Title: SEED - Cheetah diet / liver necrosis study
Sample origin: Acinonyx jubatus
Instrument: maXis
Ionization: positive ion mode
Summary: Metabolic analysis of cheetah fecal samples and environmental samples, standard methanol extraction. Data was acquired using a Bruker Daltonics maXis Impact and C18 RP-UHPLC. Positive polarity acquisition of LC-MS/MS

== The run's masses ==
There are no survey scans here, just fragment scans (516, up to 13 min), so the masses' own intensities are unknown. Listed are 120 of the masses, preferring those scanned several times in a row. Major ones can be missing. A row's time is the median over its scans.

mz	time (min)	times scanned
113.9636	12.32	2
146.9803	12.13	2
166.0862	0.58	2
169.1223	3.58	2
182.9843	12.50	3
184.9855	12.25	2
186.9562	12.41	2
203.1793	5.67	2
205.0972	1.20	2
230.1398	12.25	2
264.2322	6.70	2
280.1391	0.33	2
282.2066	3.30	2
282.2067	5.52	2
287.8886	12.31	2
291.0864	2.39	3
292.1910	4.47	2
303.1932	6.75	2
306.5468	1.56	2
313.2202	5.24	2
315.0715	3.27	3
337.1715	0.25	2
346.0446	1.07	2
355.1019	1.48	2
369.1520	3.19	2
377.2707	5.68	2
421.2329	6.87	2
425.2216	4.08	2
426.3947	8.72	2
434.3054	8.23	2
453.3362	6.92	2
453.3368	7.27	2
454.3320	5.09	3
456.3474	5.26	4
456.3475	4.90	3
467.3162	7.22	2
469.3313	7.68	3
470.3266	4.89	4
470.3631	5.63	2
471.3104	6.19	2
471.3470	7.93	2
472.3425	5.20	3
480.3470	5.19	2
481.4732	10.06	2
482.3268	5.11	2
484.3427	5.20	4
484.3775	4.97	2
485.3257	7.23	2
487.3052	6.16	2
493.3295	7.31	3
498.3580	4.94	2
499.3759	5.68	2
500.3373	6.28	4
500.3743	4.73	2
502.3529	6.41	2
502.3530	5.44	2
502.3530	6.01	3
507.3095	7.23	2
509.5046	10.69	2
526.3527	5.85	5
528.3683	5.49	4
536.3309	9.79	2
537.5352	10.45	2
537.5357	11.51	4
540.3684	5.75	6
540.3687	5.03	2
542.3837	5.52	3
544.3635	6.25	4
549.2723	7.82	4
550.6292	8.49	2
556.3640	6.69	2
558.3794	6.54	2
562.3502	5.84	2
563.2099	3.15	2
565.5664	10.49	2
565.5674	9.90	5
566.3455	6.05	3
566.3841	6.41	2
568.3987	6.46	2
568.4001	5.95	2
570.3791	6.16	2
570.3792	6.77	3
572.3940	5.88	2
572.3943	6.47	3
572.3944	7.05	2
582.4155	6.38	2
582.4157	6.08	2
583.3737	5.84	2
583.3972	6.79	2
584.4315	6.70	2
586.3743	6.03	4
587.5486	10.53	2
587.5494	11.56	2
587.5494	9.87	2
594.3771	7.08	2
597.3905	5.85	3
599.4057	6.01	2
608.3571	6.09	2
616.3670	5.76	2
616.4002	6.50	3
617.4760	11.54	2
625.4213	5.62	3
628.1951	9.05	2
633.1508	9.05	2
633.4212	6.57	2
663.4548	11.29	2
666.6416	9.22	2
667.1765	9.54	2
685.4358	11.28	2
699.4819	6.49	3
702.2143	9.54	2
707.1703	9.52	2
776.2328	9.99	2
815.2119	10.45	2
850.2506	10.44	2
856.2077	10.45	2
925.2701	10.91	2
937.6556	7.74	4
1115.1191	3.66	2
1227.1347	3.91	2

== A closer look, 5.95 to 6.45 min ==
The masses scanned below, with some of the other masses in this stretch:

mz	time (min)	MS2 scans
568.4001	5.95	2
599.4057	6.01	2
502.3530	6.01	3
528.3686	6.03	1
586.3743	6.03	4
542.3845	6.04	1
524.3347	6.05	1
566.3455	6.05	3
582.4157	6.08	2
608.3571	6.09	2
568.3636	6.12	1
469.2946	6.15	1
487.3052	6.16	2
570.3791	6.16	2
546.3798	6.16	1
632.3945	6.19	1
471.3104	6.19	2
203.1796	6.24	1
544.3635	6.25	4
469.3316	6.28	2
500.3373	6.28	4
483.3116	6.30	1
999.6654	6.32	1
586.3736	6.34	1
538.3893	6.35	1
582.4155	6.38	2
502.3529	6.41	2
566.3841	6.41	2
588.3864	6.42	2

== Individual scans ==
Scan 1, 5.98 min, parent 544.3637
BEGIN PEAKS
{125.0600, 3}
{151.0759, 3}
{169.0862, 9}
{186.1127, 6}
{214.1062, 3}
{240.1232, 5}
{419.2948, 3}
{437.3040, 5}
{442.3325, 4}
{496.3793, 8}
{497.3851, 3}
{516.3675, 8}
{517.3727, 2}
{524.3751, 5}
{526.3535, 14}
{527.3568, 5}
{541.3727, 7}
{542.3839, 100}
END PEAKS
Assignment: Tentative composition C32H50NO6+. Much of the strong signal is not assigned to this ion.

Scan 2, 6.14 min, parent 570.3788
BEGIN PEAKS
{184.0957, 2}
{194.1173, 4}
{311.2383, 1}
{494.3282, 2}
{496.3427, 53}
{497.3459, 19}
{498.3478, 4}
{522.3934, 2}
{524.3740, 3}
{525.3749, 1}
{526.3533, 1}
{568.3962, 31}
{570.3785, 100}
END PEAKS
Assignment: Tentative composition C34H52NO6+.
Fragment ions: 570.3785 = C34H52NO6+ (precursor); 524.3740 = C33H50NO4+; 496.3427 = C31H46NO4+; 494.3282 = C31H44NO4+; 194.1173 = C11H16NO2+

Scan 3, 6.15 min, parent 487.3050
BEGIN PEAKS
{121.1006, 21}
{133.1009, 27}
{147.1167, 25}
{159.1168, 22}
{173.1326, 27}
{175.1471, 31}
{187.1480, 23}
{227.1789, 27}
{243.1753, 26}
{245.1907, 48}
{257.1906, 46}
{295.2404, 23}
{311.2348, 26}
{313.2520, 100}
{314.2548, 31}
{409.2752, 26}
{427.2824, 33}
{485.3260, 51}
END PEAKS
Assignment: Composition C29H43O6+; not identified further.
Fragment ions: 409.2752 = C27H37O3+; 313.2520 = C22H33O+; 257.1906 = C18H25O+; 245.1907 = C17H25O+; 243.1753 = C17H23O+; 227.1789 = C17H23+; 187.1480 = C14H19+; 173.1326 = C13H17+; 159.1168 = C12H15+; 147.1167 = C11H15+; 133.1009 = C10H13+; 121.1006 = C9H13+

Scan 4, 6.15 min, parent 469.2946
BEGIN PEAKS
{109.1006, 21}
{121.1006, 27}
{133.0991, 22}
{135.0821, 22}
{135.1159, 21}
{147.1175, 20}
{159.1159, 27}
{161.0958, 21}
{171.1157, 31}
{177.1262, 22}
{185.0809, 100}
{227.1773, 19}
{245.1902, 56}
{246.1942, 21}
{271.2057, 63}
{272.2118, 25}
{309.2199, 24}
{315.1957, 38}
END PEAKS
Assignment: Composition C29H41O5+; not identified further. This ion alone may not settle the call.

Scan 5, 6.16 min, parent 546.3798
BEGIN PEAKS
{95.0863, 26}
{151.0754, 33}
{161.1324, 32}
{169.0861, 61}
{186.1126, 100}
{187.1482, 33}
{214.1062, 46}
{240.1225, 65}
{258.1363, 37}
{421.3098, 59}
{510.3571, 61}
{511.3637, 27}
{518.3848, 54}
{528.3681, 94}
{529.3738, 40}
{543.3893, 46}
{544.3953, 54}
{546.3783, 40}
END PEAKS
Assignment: Tentative composition C32H52NO6+.
Fragment ions: 546.3783 = C32H52NO6+ (precursor); 528.3681 = C32H50NO5+; 518.3848 = C31H52NO5+; 510.3571 = C32H48NO4+; 421.3098 = C29H41O2+; 240.1225 = C12H18NO4+; 187.1482 = C14H19+; 186.1126 = C9H16NO3+; 169.0861 = C9H13O3+; 161.1324 = C12H17+; 151.0754 = C9H11O2+; 95.0863 = C7H11+

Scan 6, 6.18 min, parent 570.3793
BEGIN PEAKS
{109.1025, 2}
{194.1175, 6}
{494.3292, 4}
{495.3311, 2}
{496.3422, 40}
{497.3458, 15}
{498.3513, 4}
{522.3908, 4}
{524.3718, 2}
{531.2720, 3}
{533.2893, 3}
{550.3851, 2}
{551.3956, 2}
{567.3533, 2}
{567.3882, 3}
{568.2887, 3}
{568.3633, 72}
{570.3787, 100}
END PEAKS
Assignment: Tentative composition C34H52NO6+.

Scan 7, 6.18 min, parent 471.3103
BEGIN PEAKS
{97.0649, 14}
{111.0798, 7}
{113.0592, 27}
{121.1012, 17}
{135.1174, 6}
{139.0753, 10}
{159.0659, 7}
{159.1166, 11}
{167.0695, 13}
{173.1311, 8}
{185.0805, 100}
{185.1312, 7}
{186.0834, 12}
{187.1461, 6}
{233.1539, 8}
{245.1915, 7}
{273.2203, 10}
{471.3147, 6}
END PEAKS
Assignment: Composition C29H43O5+; not identified further.
Fragment ions: 471.3147 = C29H43O5+ (precursor); 233.1539 = C15H21O2+; 185.0805 = C9H13O4+; 167.0695 = C9H11O3+; 159.1166 = C12H15+; 159.0659 = C7H11O4+; 139.0753 = C8H11O2+; 135.1174 = C10H15+; 121.1012 = C9H13+; 113.0592 = C6H9O2+; 111.0798 = C7H11O+; 97.0649 = C6H9O+

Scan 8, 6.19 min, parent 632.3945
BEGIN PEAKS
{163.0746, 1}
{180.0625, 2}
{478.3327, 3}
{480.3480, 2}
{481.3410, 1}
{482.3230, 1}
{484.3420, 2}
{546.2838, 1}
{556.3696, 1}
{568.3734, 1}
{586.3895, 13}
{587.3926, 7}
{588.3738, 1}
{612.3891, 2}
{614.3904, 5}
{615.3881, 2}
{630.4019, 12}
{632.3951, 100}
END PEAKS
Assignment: Losses from the precursor: HF to 612.3891, CH2O2 to 586.3895.

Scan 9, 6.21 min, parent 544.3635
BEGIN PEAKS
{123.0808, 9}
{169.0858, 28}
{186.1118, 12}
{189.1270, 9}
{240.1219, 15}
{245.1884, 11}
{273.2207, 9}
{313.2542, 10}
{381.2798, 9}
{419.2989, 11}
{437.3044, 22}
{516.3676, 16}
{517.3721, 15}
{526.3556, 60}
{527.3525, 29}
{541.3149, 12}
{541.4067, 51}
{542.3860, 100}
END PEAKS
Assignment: Tentative composition C32H50NO6+.

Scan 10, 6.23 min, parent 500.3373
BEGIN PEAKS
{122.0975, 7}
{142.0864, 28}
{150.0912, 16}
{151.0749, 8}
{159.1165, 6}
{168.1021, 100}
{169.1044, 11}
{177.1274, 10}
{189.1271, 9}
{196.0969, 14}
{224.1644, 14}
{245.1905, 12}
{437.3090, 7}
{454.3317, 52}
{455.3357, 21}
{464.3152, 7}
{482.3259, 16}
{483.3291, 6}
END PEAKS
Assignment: Composition C30H46NO5+; not identified further.
Fragment ions: 482.3259 = C30H44NO4+; 464.3152 = C30H42NO3+; 454.3317 = C29H44NO3+; 245.1905 = C17H25O+; 224.1644 = C13H22NO2+; 196.0969 = C10H14NO3+; 189.1271 = C13H17O+; 177.1274 = C12H17O+; 168.1021 = C9H14NO2+; 159.1165 = C12H15+; 151.0749 = C9H11O2+; 150.0912 = C9H12NO+; 142.0864 = C7H12NO2+

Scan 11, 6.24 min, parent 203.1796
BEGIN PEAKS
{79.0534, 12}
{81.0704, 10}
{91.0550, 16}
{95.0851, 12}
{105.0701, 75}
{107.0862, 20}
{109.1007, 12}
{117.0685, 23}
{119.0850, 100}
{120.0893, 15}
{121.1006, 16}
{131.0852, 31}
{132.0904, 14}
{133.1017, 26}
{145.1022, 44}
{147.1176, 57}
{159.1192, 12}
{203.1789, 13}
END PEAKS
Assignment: Composition C15H23+; not identified further.
Fragment ions: 203.1789 = C15H23+ (precursor); 147.1176 = C11H15+; 145.1022 = C11H13+; 133.1017 = C10H13+; 131.0852 = C10H11+; 121.1006 = C9H13+; 119.0850 = C9H11+; 109.1007 = C8H13+; 107.0862 = C8H11+; 105.0701 = C8H9+; 95.0851 = C7H11+; 91.0550 = C7H7+; 81.0704 = C6H9+; 79.0534 = C6H7+

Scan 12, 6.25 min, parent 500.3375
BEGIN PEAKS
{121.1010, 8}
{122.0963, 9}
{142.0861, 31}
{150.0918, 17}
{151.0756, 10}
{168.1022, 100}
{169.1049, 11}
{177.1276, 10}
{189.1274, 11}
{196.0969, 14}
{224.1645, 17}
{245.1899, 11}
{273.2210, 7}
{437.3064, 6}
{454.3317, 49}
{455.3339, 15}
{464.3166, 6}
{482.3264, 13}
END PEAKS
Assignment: Composition C30H46NO5+; not identified further.
Fragment ions: 482.3264 = C30H44NO4+; 464.3166 = C30H42NO3+; 454.3317 = C29H44NO3+; 437.3064 = C29H41O3+; 273.2210 = C19H29O+; 245.1899 = C17H25O+; 224.1645 = C13H22NO2+; 196.0969 = C10H14NO3+; 189.1274 = C13H17O+; 177.1276 = C12H17O+; 168.1022 = C9H14NO2+; 151.0756 = C9H11O2+; 150.0918 = C9H12NO+; 142.0861 = C7H12NO2+; 122.0963 = C8H12N+; 121.1010 = C9H13+

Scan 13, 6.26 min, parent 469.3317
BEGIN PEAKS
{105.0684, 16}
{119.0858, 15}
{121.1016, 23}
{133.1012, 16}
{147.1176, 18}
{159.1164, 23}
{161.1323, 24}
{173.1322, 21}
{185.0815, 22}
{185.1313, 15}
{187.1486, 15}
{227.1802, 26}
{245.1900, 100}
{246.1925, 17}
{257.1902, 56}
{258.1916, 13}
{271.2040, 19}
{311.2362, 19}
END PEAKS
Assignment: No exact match. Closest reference: 3-Oxolanosta-8,24-diene-21,26-dioic acid, CC(=CCCC(C(=O)O)C1CCC2(C)C3=C(CCC12C)C1(C)CCC(=O)C(C)(C)C1CC3)C(=O)O ([M+H-H2O]+ 467.3156), shifted by +2.0157 (+H2). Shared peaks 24, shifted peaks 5. Ion formula C30H45O4+. The link is tentative.
Fragment ions: 257.1902 = C18H25O+; 245.1900 = C17H25O+; 227.1802 = C17H23+; 187.1486 = C14H19+; 173.1322 = C13H17+; 161.1323 = C12H17+; 159.1164 = C12H15+; 147.1176 = C11H15+; 133.1012 = C10H13+; 121.1016 = C9H13+; 119.0858 = C9H11+

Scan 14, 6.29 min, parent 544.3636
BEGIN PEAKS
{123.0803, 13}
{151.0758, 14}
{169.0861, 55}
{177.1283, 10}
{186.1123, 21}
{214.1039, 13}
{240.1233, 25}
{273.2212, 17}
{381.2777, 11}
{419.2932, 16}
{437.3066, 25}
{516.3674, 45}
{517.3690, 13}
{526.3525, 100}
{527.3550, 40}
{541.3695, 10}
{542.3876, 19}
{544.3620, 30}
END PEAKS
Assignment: Composition C32H50NO6+; not identified further.
Fragment ions: 544.3620 = C32H50NO6+ (precursor); 526.3525 = C32H48NO5+; 516.3674 = C31H50NO5+; 437.3066 = C29H41O3+; 419.2932 = C29H39O2+; 381.2777 = C26H37O2+; 273.2212 = C19H29O+; 240.1233 = C12H18NO4+; 186.1123 = C9H16NO3+; 177.1283 = C12H17O+; 169.0861 = C9H13O3+; 151.0758 = C9H11O2+; 123.0803 = C8H11O+

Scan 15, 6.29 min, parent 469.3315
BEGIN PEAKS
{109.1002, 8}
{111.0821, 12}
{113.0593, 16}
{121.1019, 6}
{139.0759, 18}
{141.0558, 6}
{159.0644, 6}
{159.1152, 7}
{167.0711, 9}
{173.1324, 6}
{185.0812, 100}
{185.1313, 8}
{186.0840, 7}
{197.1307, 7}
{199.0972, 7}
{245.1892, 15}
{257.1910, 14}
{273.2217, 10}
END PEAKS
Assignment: Composition C30H45O4+; not identified further.
Fragment ions: 273.2217 = C19H29O+; 257.1910 = C18H25O+; 245.1892 = C17H25O+; 199.0972 = C10H15O4+; 185.0812 = C9H13O4+; 173.1324 = C13H17+; 167.0711 = C9H11O3+; 159.0644 = C7H11O4+; 139.0759 = C8H11O2+; 121.1019 = C9H13+; 113.0593 = C6H9O2+

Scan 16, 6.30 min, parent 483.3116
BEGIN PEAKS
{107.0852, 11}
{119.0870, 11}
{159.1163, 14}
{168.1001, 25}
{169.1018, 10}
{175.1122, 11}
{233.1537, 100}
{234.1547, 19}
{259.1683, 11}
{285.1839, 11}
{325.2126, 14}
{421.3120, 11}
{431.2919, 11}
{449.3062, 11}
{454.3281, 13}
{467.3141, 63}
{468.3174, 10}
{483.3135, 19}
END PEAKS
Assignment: Tentative composition C30H43O5+. This ion alone may not settle the call.

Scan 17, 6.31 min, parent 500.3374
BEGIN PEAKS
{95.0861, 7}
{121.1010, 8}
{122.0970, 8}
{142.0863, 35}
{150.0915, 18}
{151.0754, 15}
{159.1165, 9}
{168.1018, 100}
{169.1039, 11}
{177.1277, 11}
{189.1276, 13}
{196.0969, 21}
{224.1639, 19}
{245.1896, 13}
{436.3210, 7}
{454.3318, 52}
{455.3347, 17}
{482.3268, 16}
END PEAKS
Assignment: Composition C30H46NO5+; not identified further.
Fragment ions: 482.3268 = C30H44NO4+; 454.3318 = C29H44NO3+; 436.3210 = C29H42NO2+; 245.1896 = C17H25O+; 224.1639 = C13H22NO2+; 196.0969 = C10H14NO3+; 189.1276 = C13H17O+; 177.1277 = C12H17O+; 168.1018 = C9H14NO2+; 159.1165 = C12H15+; 151.0754 = C9H11O2+; 150.0915 = C9H12NO+; 142.0863 = C7H12NO2+; 122.0970 = C8H12N+; 121.1010 = C9H13+; 95.0861 = C7H11+

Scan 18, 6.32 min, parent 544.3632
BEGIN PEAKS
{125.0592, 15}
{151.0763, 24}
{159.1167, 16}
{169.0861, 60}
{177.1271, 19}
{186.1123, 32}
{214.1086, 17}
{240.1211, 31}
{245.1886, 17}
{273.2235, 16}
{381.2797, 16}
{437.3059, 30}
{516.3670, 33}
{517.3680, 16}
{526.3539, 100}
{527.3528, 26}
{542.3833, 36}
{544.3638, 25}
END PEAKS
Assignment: C32H50NO6+; most likely C32H49NO6 as [M+H]+. No structure assigned.
Fragment ions: 544.3638 = C32H50NO6+ (precursor); 526.3539 = C32H48NO5+; 516.3670 = C31H50NO5+; 437.3059 = C29H41O3+; 381.2797 = C26H37O2+; 186.1123 = C9H16NO3+; 177.1271 = C12H17O+; 169.0861 = C9H13O3+; 159.1167 = C12H15+; 151.0763 = C9H11O2+; 125.0592 = C7H9O2+

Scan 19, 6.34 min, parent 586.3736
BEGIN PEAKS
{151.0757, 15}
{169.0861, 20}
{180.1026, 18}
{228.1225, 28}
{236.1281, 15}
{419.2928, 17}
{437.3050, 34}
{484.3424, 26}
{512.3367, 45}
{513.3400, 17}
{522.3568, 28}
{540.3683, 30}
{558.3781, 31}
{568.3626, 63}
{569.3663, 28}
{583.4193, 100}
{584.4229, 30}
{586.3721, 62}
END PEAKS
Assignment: Tentative composition C34H52NO7+.
Fragment ions: 586.3721 = C34H52NO7+ (precursor); 568.3626 = C34H50NO6+; 558.3781 = C33H52NO6+; 540.3683 = C33H50NO5+; 522.3568 = C33H48NO4+; 512.3367 = C31H46NO5+; 484.3424 = C30H46NO4+; 437.3050 = C29H41O3+; 236.1281 = C13H18NO3+; 228.1225 = C11H18NO4+; 180.1026 = C10H14NO2+; 169.0861 = C9H13O3+; 151.0757 = C9H11O2+

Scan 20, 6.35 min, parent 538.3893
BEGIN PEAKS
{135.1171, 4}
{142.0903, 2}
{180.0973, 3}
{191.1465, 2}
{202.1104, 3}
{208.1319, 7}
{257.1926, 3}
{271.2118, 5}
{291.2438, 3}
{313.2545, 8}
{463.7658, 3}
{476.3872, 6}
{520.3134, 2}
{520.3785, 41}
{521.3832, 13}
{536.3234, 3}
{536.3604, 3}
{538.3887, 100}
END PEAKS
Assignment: Tentative composition C34H52NO4+.
Fragment ions: 538.3887 = C34H52NO4+ (precursor); 520.3785 = C34H50NO3+; 476.3872 = C33H50NO+; 135.1171 = C10H15+

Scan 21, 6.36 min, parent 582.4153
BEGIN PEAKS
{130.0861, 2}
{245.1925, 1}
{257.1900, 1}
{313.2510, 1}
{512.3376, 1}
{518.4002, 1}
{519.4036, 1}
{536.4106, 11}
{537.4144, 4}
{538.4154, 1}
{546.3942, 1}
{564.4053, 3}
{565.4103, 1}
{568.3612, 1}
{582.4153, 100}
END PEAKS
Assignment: Tentative composition C36H56NO5+.
Fragment ions: 582.4153 = C36H56NO5+ (precursor); 564.4053 = C36H54NO4+; 546.3942 = C36H52NO3+; 536.4106 = C35H54NO3+; 518.4002 = C35H52NO2+; 512.3376 = C31H46NO5+; 257.1900 = C18H25O+; 130.0861 = C6H12NO2+

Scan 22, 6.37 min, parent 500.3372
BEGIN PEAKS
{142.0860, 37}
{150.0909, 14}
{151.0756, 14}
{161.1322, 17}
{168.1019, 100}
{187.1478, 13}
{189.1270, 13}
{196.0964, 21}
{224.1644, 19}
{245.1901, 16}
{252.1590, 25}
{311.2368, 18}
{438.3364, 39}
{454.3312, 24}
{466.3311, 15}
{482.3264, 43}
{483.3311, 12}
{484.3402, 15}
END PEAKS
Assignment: Composition C30H46NO5+; not identified further.
Fragment ions: 482.3264 = C30H44NO4+; 454.3312 = C29H44NO3+; 438.3364 = C29H44NO2+; 311.2368 = C22H31O+; 252.1590 = C14H22NO3+; 245.1901 = C17H25O+; 224.1644 = C13H22NO2+; 196.0964 = C10H14NO3+; 189.1270 = C13H17O+; 187.1478 = C14H19+; 168.1019 = C9H14NO2+; 161.1322 = C12H17+; 151.0756 = C9H11O2+; 150.0909 = C9H12NO+; 142.0860 = C7H12NO2+

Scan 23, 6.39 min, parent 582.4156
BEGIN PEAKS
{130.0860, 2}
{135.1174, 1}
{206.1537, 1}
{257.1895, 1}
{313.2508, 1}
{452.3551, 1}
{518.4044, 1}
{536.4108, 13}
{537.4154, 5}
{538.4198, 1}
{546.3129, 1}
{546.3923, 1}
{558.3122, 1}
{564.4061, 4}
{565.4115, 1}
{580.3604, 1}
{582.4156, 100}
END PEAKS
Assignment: Tentative composition C36H56NO5+.
Fragment ions: 582.4156 = C36H56NO5+ (precursor); 564.4061 = C36H54NO4+; 546.3923 = C36H52NO3+; 536.4108 = C35H54NO3+; 257.1895 = C18H25O+; 206.1537 = C13H20NO+; 135.1174 = C10H15+; 130.0860 = C6H12NO2+

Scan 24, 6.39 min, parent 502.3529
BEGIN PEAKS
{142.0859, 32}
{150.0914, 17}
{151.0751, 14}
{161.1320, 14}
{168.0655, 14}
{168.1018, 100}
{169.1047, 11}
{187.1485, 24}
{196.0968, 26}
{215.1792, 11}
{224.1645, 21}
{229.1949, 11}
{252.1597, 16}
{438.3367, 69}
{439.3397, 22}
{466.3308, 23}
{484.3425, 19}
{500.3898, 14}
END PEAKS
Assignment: Composition C30H48NO5+; not identified further.
Fragment ions: 484.3425 = C30H46NO4+; 466.3308 = C30H44NO3+; 438.3367 = C29H44NO2+; 252.1597 = C14H22NO3+; 229.1949 = C17H25+; 224.1645 = C13H22NO2+; 215.1792 = C16H23+; 196.0968 = C10H14NO3+; 187.1485 = C14H19+; 168.1018 = C9H14NO2+; 168.0655 = C8H10NO3+; 161.1320 = C12H17+; 151.0751 = C9H11O2+; 150.0914 = C9H12NO+; 142.0859 = C7H12NO2+

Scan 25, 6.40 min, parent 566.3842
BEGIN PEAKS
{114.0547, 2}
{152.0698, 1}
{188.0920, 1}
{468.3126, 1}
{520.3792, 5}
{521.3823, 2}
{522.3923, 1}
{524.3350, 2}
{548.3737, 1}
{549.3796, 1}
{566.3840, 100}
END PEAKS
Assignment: Losses from the precursor: H2O to 548.3737, CH2O2 to 520.3792. By mass alone: 114.0547 C5H8NO2+.

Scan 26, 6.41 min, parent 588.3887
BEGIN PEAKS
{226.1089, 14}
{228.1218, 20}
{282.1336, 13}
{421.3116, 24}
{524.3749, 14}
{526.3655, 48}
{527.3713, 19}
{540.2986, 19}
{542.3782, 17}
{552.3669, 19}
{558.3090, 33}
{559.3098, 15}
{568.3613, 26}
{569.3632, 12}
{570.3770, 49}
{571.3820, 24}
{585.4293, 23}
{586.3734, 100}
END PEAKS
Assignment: Tentative composition C34H54NO7+.

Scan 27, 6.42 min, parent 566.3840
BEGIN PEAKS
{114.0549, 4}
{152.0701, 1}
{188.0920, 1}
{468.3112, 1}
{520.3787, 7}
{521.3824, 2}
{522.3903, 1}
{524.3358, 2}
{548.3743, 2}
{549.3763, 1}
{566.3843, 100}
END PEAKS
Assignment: Losses from the precursor: H2O to 548.3743, C3H6 to 524.3358, CH2O2 to 520.3787. By mass alone: 114.0549 C5H8NO2+.

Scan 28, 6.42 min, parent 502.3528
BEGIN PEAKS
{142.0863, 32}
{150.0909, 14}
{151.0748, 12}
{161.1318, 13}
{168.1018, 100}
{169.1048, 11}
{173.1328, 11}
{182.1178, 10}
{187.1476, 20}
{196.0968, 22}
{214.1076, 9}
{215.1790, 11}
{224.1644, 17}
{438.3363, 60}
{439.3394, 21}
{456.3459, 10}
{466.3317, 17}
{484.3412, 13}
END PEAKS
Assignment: Composition C30H48NO5+; not identified further.
Fragment ions: 484.3412 = C30H46NO4+; 466.3317 = C30H44NO3+; 456.3459 = C29H46NO3+; 438.3363 = C29H44NO2+; 224.1644 = C13H22NO2+; 215.1790 = C16H23+; 214.1076 = C10H16NO4+; 196.0968 = C10H14NO3+; 187.1476 = C14H19+; 182.1178 = C10H16NO2+; 173.1328 = C13H17+; 168.1018 = C9H14NO2+; 161.1318 = C12H17+; 151.0748 = C9H11O2+; 150.0909 = C9H12NO+; 142.0863 = C7H12NO2+

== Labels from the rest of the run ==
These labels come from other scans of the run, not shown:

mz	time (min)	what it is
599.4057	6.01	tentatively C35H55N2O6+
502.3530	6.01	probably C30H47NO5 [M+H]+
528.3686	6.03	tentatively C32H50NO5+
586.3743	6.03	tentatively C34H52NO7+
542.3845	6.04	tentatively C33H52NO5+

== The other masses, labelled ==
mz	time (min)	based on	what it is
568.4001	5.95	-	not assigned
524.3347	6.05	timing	probably [M+Na]+ of the molecule that gives 502.3530 (C30H47NO5)
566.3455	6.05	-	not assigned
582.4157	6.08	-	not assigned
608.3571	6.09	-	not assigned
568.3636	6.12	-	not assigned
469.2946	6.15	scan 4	probably C29H41O5+
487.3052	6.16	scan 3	C29H43O6+
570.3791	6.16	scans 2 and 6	tentatively C34H52NO6+
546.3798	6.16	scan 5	tentatively C32H52NO6+
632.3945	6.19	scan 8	not assigned
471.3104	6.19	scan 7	C29H43O5+
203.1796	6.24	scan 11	C15H23+
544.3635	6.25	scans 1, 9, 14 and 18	probably C32H49NO6 [M+H]+
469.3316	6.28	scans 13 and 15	C30H45O4+
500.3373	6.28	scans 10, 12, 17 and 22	C30H46NO5+
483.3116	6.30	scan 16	tentatively C30H43O5+
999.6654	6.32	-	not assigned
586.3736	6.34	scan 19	tentatively C34H52NO7+
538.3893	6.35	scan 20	tentatively C34H52NO4+
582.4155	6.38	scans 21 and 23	tentatively C36H56NO5+
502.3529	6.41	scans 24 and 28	C30H48NO5+
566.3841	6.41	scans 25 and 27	not assigned
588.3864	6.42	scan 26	tentatively C34H54NO7+

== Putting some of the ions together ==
- At 6.01 min, 2 masses probably come from one molecule, C30H47NO5: 502.3530 [M+H]+ and 524.3347 [M+Na]+.